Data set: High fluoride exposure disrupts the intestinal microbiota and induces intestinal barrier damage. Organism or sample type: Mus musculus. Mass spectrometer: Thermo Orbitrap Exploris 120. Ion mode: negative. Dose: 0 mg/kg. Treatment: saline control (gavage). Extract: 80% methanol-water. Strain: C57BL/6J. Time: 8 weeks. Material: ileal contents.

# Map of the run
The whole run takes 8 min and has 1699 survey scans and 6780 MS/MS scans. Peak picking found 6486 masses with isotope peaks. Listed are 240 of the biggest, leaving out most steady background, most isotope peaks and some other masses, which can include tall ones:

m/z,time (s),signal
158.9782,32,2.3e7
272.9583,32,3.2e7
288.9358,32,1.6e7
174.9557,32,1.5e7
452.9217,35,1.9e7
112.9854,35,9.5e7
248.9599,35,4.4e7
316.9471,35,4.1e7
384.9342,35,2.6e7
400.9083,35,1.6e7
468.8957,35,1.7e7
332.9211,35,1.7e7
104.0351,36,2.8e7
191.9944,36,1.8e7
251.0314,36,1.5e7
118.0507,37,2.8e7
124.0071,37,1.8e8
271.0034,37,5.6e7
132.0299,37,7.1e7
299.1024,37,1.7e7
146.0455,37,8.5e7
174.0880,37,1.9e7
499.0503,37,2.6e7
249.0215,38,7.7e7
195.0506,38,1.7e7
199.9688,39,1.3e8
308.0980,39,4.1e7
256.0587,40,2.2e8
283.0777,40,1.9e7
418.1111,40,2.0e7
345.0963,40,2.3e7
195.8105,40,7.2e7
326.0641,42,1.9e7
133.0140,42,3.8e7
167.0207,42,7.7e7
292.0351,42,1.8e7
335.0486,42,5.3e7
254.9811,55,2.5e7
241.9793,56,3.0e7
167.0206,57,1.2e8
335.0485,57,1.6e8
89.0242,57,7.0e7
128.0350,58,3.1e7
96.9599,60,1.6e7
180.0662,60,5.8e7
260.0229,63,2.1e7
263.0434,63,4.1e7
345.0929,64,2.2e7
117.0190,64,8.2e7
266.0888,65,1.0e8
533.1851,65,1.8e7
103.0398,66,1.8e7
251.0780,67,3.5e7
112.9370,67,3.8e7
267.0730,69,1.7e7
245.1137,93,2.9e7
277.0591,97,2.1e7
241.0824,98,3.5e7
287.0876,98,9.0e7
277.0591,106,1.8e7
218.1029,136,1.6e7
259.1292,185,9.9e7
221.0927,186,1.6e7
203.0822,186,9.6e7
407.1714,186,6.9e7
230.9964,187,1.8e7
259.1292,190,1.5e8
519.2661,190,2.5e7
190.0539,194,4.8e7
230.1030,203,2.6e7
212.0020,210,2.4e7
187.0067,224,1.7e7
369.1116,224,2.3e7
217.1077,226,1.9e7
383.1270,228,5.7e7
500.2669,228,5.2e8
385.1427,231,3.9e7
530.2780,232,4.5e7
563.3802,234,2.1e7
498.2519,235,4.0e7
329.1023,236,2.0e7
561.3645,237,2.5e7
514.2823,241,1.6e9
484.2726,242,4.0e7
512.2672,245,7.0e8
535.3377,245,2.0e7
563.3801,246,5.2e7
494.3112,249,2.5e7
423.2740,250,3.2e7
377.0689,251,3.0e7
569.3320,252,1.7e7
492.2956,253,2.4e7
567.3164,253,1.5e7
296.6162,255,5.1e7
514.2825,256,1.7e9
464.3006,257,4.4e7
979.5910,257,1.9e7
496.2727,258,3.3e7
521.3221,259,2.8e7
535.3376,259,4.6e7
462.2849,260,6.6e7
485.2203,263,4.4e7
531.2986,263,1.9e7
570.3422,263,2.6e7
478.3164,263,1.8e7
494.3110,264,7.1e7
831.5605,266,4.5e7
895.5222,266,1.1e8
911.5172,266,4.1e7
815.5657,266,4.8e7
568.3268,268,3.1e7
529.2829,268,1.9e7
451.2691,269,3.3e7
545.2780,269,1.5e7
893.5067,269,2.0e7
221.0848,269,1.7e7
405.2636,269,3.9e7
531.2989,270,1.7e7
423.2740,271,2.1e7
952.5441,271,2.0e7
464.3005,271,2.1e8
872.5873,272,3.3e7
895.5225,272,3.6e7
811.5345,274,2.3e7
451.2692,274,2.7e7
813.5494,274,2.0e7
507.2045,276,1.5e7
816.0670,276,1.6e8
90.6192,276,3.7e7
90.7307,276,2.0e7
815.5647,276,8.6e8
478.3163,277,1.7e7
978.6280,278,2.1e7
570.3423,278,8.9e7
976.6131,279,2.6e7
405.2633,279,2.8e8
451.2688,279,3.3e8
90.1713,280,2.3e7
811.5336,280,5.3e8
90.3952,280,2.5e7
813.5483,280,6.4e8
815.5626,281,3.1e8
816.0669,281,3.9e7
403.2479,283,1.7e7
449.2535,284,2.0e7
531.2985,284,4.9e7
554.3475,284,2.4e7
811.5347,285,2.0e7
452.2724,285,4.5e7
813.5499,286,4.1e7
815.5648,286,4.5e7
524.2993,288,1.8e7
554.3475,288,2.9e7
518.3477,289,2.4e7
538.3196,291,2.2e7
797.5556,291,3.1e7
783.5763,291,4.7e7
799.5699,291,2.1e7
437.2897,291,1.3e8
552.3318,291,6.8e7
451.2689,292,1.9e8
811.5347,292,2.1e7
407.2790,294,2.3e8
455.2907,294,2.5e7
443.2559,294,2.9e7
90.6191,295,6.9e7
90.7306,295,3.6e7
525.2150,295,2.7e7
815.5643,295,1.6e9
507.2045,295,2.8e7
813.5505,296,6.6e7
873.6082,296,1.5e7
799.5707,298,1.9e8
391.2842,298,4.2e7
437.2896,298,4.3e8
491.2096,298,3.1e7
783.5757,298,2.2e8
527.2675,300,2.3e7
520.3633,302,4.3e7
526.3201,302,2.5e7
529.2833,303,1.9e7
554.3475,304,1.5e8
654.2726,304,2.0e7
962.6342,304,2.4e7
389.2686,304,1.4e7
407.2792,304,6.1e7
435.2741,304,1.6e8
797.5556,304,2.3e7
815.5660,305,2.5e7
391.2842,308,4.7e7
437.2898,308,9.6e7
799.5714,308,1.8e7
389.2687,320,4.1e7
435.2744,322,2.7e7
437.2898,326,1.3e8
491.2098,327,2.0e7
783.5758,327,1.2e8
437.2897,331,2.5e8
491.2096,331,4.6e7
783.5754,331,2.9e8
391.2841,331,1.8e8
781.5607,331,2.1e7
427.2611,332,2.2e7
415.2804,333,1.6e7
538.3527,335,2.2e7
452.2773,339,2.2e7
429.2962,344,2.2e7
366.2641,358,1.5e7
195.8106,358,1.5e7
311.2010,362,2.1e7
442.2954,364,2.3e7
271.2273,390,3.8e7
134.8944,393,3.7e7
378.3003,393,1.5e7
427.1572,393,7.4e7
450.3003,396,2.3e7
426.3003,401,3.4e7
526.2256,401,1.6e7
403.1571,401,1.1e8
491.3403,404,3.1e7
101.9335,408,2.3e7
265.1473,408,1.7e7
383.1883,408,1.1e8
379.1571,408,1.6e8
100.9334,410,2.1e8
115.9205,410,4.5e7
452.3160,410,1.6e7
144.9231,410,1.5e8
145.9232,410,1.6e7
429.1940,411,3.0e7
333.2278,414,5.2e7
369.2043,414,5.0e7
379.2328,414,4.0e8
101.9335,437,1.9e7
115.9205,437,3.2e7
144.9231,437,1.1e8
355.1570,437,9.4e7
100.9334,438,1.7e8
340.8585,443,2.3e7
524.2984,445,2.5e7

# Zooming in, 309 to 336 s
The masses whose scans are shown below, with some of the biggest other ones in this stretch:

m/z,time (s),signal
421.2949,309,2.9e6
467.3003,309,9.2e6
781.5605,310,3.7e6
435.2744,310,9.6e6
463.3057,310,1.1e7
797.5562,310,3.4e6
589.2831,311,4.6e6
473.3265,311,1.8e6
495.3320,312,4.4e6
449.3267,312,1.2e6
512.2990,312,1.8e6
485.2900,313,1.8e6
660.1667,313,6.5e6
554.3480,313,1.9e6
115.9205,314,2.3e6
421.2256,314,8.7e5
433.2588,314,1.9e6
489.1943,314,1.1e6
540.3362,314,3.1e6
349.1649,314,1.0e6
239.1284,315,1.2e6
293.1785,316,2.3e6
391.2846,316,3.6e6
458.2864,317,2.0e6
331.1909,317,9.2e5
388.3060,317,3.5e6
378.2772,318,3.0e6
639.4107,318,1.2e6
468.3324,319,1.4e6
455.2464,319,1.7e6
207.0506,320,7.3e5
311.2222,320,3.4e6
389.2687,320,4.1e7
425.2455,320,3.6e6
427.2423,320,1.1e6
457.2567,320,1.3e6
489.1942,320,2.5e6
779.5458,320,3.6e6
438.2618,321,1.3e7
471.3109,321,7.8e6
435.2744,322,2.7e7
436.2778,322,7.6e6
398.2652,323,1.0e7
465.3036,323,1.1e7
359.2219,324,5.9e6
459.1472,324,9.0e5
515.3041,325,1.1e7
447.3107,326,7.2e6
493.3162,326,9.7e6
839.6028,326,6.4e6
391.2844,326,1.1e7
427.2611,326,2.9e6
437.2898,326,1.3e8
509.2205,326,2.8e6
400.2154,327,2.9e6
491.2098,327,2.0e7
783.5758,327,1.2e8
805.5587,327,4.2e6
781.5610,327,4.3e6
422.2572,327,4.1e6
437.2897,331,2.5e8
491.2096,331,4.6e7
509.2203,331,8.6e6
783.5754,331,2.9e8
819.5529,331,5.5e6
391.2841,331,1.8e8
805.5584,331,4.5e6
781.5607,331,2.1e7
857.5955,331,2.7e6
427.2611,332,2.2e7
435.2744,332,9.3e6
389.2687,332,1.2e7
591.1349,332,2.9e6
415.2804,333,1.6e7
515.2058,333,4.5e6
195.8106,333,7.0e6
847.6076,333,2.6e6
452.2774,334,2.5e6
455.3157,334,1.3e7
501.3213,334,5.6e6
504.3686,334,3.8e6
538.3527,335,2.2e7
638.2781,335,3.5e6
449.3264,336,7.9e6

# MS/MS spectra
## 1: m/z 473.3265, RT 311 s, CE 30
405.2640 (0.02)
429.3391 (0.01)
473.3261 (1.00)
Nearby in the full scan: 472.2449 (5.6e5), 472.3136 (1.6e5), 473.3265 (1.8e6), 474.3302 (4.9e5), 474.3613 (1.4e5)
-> Tentative composition C29H45O5-. A better scan would help confirm this.
Possible structures for C29H46O5 [M-H]- (probability):
CC(=O)C1CCC2(C(=O)O)CCC3(C)C(CCC4C5(C)CCC(O)C(C)(C)C5CC(O)C43C)C12 0.10
CC(=O)C1CCC2(C(=O)O)CCC3(C)C(CCC4C5(C)CC(O)C(O)C(C)(C)C5CCC43C)C12 0.04
CC(O)C1CCC2(C(=O)O)CCC3(C)C(CCC4C5(C)CC(O)C(=O)C(C)(C)C5CCC43C)C12 0.03
something else 0.83
Annotated peaks:
405.2640: C24H37O5- (C5H8 lost)
473.3261: C29H45O5- (precursor)

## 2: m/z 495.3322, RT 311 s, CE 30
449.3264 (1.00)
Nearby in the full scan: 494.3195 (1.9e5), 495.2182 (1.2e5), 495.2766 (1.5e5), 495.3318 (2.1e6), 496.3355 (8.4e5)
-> The ion is C28H47O7-. Likely class: Steroids and steroid derivatives.
Annotated peaks:
449.3264: C27H45O5- (CH2O2 lost)

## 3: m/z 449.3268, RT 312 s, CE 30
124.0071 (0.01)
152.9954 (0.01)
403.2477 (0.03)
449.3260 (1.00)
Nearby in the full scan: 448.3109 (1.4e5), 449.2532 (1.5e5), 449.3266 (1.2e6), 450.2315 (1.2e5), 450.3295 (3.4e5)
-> Appears at about the same time as scan 2, which has this ion among its fragments, so it may be a piece formed before the scan. Going by this scan only: The ion is C27H45O5-. A better scan would help confirm this.

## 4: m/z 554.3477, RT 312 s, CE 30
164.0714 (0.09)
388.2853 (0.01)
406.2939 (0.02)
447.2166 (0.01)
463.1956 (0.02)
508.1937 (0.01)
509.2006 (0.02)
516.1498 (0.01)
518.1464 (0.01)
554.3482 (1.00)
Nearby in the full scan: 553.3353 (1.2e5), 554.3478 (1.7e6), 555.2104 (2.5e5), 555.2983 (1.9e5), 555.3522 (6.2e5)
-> Likely Phe-CA, CC(CCC(=O)NC(Cc1ccccc1)C(=O)O)C1CCC2C3C(O)CC4CC(O)CCC4(C)C3CC(O)C12C or a close isomer (C33H49NO6, [M-H]-). Likely class: Steroids and steroid derivatives.
Annotated peaks:
164.0714: C9H10NO2-
388.2853: C24H38NO3- (C9H10O3 lost)
554.3482: C33H48NO6- (precursor)

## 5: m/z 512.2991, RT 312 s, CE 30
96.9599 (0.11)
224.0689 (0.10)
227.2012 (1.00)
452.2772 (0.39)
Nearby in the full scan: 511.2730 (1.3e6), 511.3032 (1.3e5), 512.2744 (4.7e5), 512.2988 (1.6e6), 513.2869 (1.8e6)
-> Fragments are those of a lysophosphatidylcholine. Mass fits LPC 14:0, C22H46NO7P, as [M+HCOO]-.
Annotated peaks:
224.0689: C7H15NO5P-
227.2012: C14H27O2-
452.2772: C21H43NO7P- (C2H4O2 lost)

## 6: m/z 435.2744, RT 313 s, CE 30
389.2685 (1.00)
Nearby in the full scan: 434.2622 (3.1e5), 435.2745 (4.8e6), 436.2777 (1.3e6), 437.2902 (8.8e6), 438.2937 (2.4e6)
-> The ion is C25H39O6-. Likely class: Steroids and steroid derivatives.
Annotated peaks:
389.2685: C24H37O4- (CH2O2 lost)

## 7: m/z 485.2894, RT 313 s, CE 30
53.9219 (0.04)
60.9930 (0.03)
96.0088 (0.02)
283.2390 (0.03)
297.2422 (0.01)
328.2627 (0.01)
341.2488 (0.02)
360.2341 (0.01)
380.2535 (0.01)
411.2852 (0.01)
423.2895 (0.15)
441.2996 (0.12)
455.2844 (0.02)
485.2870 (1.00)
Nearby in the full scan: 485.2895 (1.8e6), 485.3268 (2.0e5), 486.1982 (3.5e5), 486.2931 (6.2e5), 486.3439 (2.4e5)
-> The ion is C29H41O6-.
Annotated peaks:
60.9930: CHO3-
297.2422: C18H33O3- (C11H8O3 lost)
341.2488: C23H33O2- (C6H8O4 lost)
423.2895: C28H39O3- (CH2O3 lost)
441.2996: C28H41O4- (CO2 lost)
485.2870: C29H41O6- (precursor)

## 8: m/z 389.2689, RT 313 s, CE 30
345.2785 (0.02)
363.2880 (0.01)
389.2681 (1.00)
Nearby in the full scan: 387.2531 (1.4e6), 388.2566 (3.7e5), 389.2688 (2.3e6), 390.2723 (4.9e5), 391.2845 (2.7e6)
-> The ion is C24H37O4-.
Annotated peaks:
345.2785: C23H37O2- (CO2 lost)
389.2681: C24H37O4- (precursor)

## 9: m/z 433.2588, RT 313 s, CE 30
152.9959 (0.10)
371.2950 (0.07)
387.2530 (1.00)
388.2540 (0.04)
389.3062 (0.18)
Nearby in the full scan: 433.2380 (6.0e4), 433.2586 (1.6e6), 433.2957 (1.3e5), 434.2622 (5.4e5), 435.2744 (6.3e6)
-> Tentative composition C25H37O6-. Another ion of the same compound would help confirm this.
Annotated peaks:
387.2530: C24H35O4- (CH2O2 lost)

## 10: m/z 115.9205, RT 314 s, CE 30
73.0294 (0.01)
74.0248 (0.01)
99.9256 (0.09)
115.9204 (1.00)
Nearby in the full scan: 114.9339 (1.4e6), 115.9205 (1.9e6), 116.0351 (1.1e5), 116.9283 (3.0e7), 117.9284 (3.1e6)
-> Likely inorganic or metal-containing ion. A better scan would help confirm this.

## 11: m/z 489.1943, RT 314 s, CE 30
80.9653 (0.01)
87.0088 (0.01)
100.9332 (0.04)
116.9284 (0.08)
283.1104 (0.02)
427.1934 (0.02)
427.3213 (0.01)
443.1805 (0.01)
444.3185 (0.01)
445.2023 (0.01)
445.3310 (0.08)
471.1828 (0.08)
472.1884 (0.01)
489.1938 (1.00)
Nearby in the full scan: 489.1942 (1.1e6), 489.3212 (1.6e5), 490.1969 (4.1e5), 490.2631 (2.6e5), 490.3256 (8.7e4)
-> Losses from the precursor: H2O to 471.1828.

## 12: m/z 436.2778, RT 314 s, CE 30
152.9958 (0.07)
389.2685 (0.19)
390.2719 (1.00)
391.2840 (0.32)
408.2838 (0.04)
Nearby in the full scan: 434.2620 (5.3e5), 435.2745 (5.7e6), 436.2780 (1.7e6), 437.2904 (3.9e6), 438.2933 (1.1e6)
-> The ion is C25H39O6-. What was isolated is the M+1 isotope of that ion.

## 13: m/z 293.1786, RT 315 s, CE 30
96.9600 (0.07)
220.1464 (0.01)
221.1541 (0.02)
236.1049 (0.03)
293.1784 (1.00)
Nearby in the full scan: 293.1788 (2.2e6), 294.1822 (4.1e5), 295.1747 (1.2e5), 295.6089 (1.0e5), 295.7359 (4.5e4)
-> [M-H]- of C14H30O4S; a weak lead is Myristyl sulfate, CCCCCCCCCCCCCCOS(=O)(=O)O or something close to it. Likely class: Organic sulfuric acids and derivatives.
Annotated peaks:
96.9600: HO4S- (C14H28 lost)
221.1541: C14H21O2-
293.1784: C14H29O4S- (precursor)

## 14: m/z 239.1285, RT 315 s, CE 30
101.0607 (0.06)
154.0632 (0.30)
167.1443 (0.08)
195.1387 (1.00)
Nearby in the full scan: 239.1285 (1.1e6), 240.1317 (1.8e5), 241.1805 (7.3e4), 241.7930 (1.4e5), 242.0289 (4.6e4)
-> C13H19O4-; most likely C13H20O4 as [M-H]-. No structure assigned.
Possible structures for C13H20O4 [M-H]- (probability):
CC(C)CC(=O)C1=C(O)C(CC(C)C)OC1=O 0.07
CC(C)(C)C(=O)C1(O)OC(=O)C=C1C(C)(C)C (in silico) 0.07
something else 0.86
Annotated peaks:
101.0607: C5H9O2- (C8H10O2 lost)
154.0632: C8H10O3-•
167.1443: C11H19O- (C2O3 lost)
195.1387: C12H19O2- (CO2 lost)

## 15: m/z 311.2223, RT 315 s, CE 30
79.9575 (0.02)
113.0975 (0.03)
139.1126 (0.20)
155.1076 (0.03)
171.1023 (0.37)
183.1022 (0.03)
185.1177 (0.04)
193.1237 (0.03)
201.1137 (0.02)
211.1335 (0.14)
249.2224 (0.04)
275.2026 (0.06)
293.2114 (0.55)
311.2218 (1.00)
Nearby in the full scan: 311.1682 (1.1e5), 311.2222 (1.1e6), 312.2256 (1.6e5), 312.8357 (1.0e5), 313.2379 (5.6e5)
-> The ion is C18H31O4-. Likely class: Fatty Acyls.
Annotated peaks:
113.0975: C7H13O- (C11H18O3 lost)
139.1126: C9H15O- (C9H16O3 lost)
155.1076: C9H15O2- (C9H16O2 lost)
171.1023: C9H15O3- (C9H16O lost)
183.1022: C10H15O3- (C8H16O lost)
185.1177: C10H17O3- (C8H14O lost)
193.1237: C12H17O2- (C6H14O2 lost)
201.1137: C10H17O4- (C8H14 lost)
211.1335: C12H19O3- (C6H12O lost)
249.2224: C17H29O- (CH2O3 lost)
293.2114: C18H29O3- (H2O lost)
311.2218: C18H31O4- (precursor)

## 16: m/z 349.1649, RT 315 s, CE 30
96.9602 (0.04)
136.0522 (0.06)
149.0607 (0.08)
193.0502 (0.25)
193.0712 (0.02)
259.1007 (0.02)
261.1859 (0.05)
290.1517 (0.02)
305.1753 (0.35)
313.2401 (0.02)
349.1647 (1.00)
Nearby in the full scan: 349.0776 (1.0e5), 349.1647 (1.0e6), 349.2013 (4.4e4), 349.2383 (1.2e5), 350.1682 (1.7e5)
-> C19H25O6-; most likely C19H26O6 as [M-H]-. No structure assigned.
Annotated peaks:
136.0522: C8H8O2-•
149.0607: C9H9O2-
193.0502: C10H9O4- (C9H16O2 lost)
193.0712: C7H13O6- (C12H12 lost)
261.1859: C17H25O2- (C2O4 lost)
305.1753: C18H25O4- (CO2 lost)
349.1647: C19H25O6- (precursor)

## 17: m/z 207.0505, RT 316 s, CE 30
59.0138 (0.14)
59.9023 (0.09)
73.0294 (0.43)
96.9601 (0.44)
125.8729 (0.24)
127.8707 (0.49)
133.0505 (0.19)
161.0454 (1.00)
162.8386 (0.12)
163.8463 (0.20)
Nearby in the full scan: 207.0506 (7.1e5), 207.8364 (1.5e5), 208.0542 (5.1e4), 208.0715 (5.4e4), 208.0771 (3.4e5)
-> The ion is C7H11O7-.
Annotated peaks:
59.0138: C2H3O2- (C5H8O5 lost)
73.0294: C3H5O2- (C4H6O5 lost)
133.0505: C5H9O4- (C2H2O3 lost)
161.0454: C6H9O5- (CH2O2 lost)

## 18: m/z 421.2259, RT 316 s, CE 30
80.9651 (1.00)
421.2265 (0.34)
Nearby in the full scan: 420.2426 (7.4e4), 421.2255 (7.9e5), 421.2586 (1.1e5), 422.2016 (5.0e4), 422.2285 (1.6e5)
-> Ranked ion formulas (unconfirmed): C20H37O7S-, score 0.37.

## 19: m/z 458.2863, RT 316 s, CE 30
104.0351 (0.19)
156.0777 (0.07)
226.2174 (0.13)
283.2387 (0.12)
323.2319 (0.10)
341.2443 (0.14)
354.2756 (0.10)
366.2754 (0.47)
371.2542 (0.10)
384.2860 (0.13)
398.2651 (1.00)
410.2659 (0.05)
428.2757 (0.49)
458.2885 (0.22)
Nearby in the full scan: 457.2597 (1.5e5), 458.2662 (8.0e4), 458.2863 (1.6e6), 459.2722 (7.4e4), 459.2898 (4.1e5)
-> The ion is C22H40N3O7-. Likely class: Polypeptides.
Annotated peaks:
104.0351: C3H6NO3-
156.0777: C6H10N3O2-
226.2174: C14H28NO-
283.2387: C16H31N2O2- (C6H9NO5 lost)
341.2443: C18H33N2O4- (C4H7NO3 lost)
354.2756: C19H36N3O3- (C3H4O4 lost)
366.2754: C20H36N3O3- (C2H4O4 lost)
371.2542: C19H35N2O5- (C3H5NO2 lost)
384.2860: C20H38N3O4- (C2H2O3 lost)
398.2651: C20H36N3O5- (C2H4O2 lost)
410.2659: C21H36N3O5- (CH4O2 lost)
428.2757: C21H38N3O6- (CH2O lost)
458.2885: C22H40N3O7- (precursor)

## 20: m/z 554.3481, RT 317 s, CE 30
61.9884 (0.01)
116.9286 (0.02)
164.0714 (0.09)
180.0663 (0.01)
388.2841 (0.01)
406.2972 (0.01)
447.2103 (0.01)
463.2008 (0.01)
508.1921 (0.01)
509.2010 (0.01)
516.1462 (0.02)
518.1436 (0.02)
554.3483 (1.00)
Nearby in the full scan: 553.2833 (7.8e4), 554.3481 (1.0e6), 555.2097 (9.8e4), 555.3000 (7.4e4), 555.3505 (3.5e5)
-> Likely Phe-CA, CC(CCC(=O)NC(Cc1ccccc1)C(=O)O)C1CCC2C3C(O)CC4CC(O)CCC4(C)C3CC(O)C12C or a close isomer (C33H49NO6, [M-H]-).
Annotated peaks:
164.0714: C9H10NO2-
180.0663: C9H10NO3-
388.2841: C24H38NO3- (C9H10O3 lost)
554.3483: C33H48NO6- (precursor)

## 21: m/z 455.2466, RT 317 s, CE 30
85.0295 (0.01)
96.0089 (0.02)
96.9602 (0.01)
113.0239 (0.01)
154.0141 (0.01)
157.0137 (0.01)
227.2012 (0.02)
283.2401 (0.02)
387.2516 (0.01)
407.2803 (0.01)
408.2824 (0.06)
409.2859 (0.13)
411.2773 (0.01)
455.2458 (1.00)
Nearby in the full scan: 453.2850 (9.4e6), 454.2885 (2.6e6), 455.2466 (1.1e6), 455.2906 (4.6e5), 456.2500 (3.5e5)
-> Unknown.

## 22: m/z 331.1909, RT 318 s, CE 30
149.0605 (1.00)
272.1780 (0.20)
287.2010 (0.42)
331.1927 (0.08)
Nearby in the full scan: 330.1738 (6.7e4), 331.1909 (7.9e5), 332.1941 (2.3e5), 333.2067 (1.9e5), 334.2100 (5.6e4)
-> C20H27O4-; most likely C20H28O4 as [M-H]-. No structure assigned.
Possible structures for C20H28O4 [M-H]- (probability):
7'-carboxy-gamma-tocotrienol, CC(=CCCC1(C)CCc2cc(O)c(C)c(C)c2O1)CCC(=O)O 0.39
CCOC(=O)C(C)=CCCC1(C)CCc2cc(O)c(C)c(C)c2O1 0.20
CC(C)=CCc1c(O)c(C)c(C)c2c1CCC(C)(CCC(=O)O)O2 0.04
something else 0.37
Annotated peaks:
149.0605: C9H9O2- (C11H18O2 lost)
272.1780: C18H24O2-•
287.2010: C19H27O2- (CO2 lost)
331.1927: C20H27O4- (precursor)

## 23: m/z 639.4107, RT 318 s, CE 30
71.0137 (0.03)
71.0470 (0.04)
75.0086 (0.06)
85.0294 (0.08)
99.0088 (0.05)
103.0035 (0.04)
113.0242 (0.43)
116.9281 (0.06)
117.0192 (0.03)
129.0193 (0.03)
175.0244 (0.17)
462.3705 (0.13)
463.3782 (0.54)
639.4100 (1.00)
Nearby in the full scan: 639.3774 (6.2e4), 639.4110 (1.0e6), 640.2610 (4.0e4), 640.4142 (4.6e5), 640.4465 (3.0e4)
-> The ion is C35H59O10-.
Annotated peaks:
71.0137: C3H3O2-
75.0086: C2H3O3-
85.0294: C4H5O2-
99.0088: C4H3O3-
103.0035: C3H3O4-
113.0242: C5H5O3-
117.0192: C4H5O4-
129.0193: C5H5O4-
175.0244: C6H7O6-
462.3705: C29H50O4-•
463.3782: C29H51O4- (C6H8O6 lost)
639.4100: C35H59O10- (precursor)

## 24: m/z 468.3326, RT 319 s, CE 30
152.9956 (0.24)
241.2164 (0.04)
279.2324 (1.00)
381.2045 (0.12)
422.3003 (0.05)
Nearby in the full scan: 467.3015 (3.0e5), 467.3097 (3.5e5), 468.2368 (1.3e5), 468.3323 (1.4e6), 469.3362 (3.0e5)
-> Ranked ion formulas (unconfirmed): C26H46NO6-, score 0.55. If C26H46NO6-: fragments: 279.2324 C18H31O2-, 241.2164 C15H29O2-.

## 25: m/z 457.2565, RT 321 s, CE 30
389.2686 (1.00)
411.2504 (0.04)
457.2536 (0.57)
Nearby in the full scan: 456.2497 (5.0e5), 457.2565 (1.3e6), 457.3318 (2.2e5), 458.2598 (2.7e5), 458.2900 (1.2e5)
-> Elutes with scan 8, and the two masses fit one molecule, C24H38O4, as [M-H]- there and [M-H+HCOONa]- here. That would make the ion C25H38NaO6-.
Annotated peaks:
389.2686: C24H37O4- (CHNaO2 lost)
411.2504: C24H36NaO4- (CH2O2 lost)
457.2536: C25H38NaO6- (precursor)

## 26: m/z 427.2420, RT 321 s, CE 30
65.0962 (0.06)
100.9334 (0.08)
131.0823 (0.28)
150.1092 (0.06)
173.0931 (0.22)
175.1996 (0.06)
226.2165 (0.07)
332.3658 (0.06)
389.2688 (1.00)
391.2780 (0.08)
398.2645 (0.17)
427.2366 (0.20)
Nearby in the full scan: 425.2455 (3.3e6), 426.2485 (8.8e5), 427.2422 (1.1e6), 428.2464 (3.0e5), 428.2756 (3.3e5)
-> Tentative composition C24H38ClO4-. What was isolated is the M+2 isotope of that ion.

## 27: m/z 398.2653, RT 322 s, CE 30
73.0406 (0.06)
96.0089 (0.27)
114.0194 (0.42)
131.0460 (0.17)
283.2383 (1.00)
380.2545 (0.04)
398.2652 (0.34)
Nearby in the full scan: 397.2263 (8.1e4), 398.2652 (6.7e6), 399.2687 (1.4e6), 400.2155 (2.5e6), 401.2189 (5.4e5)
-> The ion is C20H36N3O5-. Likely class: Carboxylic acids and derivatives.
Annotated peaks:
73.0406: C2H5N2O-
96.0089: C4H2NO2-
114.0194: C4H4NO3-
131.0460: C4H7N2O3-
283.2383: C16H31N2O2- (C4H5NO3 lost)
380.2545: C20H34N3O4- (H2O lost)
398.2652: C20H36N3O5- (precursor)

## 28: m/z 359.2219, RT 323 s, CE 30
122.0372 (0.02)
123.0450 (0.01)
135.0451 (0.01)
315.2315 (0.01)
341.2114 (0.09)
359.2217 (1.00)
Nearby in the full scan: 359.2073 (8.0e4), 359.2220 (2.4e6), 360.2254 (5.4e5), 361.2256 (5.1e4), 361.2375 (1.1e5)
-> The ion is C22H31O4-.
Annotated peaks:
122.0372: C7H6O2-•
123.0450: C7H7O2-
135.0451: C8H7O2-
315.2315: C21H31O2- (CO2 lost)
341.2114: C22H29O3- (H2O lost)
359.2217: C22H31O4- (precursor)

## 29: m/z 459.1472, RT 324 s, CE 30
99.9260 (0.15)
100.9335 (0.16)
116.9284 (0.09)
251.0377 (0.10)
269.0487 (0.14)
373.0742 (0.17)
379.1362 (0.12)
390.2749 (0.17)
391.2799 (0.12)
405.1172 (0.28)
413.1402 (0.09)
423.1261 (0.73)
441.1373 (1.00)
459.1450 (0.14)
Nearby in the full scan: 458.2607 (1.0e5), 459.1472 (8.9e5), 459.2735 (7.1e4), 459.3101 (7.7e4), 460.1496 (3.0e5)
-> Losses from the precursor: H2O to 441.1373, 2 H2O to 423.1261. Ranked ion formulas (unconfirmed): C22H21F2N4O5-, score 0.16.

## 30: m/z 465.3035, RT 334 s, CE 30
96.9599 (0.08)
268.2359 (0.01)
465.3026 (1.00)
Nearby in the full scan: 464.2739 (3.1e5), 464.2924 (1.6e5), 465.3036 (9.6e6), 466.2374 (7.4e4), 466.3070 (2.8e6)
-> Likely cholesterol sulfate, CC(C)CCCC(C)C1CCC2C3CC=C4CC(OS(=O)(=O)O)CCC4(C)C3CCC12C or a close isomer (C27H46O4S, [M-H]-). Likely class: Steroids and steroid derivatives. A better scan would help confirm this.
Possible structures for C27H46O4S [M-H]- (probability):
cholesterol sulfate, CC(C)CCCC(C)C1CCC2C3CC=C4CC(OS(=O)(=O)O)CCC4(C)C3CCC12C 0.28
something else 0.72
Annotated peaks:
96.9599: HO4S-
465.3026: C27H45O4S- (precursor)

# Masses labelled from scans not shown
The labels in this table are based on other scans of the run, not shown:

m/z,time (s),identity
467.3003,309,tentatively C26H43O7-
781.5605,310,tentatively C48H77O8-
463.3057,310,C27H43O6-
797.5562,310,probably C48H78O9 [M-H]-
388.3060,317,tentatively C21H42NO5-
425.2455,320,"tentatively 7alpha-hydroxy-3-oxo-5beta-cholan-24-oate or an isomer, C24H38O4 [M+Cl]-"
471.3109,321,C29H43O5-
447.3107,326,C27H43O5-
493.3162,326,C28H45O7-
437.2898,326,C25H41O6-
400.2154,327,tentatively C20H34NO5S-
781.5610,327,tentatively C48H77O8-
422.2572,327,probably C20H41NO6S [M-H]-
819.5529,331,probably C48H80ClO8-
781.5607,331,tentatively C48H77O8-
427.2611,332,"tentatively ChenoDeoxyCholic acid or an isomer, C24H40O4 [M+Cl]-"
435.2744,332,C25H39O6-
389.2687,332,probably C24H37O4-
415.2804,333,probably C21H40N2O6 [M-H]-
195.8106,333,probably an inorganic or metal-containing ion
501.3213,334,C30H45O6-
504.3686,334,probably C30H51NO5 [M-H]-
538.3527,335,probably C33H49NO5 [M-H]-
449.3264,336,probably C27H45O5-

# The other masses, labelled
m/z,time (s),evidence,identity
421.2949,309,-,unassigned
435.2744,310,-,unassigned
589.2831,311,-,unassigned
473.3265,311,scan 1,tentatively C29H45O5-
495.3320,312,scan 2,C28H47O7-
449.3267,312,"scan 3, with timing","C27H45O5-, probably an in-source fragment of the molecule that gives 495.3320 (C28H47O7-)"
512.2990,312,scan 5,"LPC 14:0, C22H46NO7P [M+HCOO]-"
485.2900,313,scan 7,C29H41O6-
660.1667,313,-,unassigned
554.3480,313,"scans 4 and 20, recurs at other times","likely Phe-CA or an isomer, C33H49NO6 [M-H]- (perhaps background, or a peak's tail)"
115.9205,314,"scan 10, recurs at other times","probably an inorganic or metal-containing ion (perhaps background, or a peak's tail)"
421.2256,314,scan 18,unassigned
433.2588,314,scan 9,tentatively C25H37O6-
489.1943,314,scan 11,unassigned
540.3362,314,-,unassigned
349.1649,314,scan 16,probably C19H26O6 [M-H]-
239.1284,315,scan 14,probably C13H20O4 [M-H]-
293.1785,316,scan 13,"tentatively Myristyl sulfate or an isomer, C14H30O4S [M-H]-, usually a lab contaminant"
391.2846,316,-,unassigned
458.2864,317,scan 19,C22H40N3O7-
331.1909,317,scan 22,probably C20H28O4 [M-H]-
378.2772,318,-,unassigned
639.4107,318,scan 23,C35H59O10-
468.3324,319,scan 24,unassigned
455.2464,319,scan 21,unassigned
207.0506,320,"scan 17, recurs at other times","C7H11O7- (perhaps background, or a peak's tail)"
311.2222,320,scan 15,C18H31O4-
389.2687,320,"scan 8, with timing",probably [M-H]- of the molecule that gives 425.2455 (tentatively 7alpha-hydroxy-3-oxo-5beta-cholan-24-oate or an isomer)
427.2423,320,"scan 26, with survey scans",probably an isotope peak of 425.2455
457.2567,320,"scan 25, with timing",probably [M-H+HCOONa]- of the molecule that gives 425.2455 (tentatively 7alpha-hydroxy-3-oxo-5beta-cholan-24-oate or an isomer)
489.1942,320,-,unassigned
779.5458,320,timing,probably [2M-H]- of the molecule that gives 425.2455 (tentatively 7alpha-hydroxy-3-oxo-5beta-cholan-24-oate or an isomer)
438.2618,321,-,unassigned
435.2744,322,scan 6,C25H39O6-
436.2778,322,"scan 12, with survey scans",probably an isotope peak of 435.2744
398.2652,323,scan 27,C20H36N3O5-
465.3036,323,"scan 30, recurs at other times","likely cholesterol sulfate or an isomer, C27H46O4S [M-H]- (perhaps background, or a peak's tail)"
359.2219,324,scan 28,C22H31O4-
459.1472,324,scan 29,unassigned
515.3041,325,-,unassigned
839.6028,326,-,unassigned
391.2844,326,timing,probably [M-H]- of the molecule that gives 437.2898 (C24H40O4)
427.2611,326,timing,probably [M+Cl]- of the molecule that gives 437.2898 (C24H40O4)
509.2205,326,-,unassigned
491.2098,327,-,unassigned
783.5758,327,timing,probably [2M-H]- of the molecule that gives 437.2898 (C24H40O4)
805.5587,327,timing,probably [2M+Na-2H]- of the molecule that gives 437.2898 (C24H40O4)
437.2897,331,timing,probably [M+HCOO]- of the molecule that gives 427.2611 (tentatively ChenoDeoxyCholic acid or an isomer)
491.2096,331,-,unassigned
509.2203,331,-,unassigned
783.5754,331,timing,probably [2M-H]- of the molecule that gives 427.2611 (tentatively ChenoDeoxyCholic acid or an isomer)
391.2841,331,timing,probably [M-H]- of the molecule that gives 427.2611 (tentatively ChenoDeoxyCholic acid or an isomer)
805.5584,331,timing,probably [2M+Na-2H]- of the molecule that gives 427.2611 (tentatively ChenoDeoxyCholic acid or an isomer)
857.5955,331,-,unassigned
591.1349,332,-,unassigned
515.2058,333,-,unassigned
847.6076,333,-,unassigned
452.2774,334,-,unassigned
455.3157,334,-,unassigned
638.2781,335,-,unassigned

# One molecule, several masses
- At 320 s, 4 masses probably come from one molecule, tentatively 7alpha-hydroxy-3-oxo-5beta-cholan-24-oate or an isomer (C24H38O4): 425.2455 [M+Cl]-, 389.2687 [M-H]-, 457.2567 [M-H+HCOONa]- and 779.5458 [2M-H]-.
- At 326 s, 5 masses probably come from one molecule, C24H40O4: 437.2898 [M+HCOO]-, 391.2844 [M-H]-, 427.2611 [M+Cl]-, 783.5758 [2M-H]- and 805.5587 [2M+Na-2H]-.
- At 332 s, 5 masses probably come from one molecule, tentatively ChenoDeoxyCholic acid or an isomer (C24H40O4): 427.2611 [M+Cl]-, 391.2841 [M-H]-, 437.2897 [M+HCOO]-, 783.5754 [2M-H]- and 805.5584 [2M+Na-2H]-.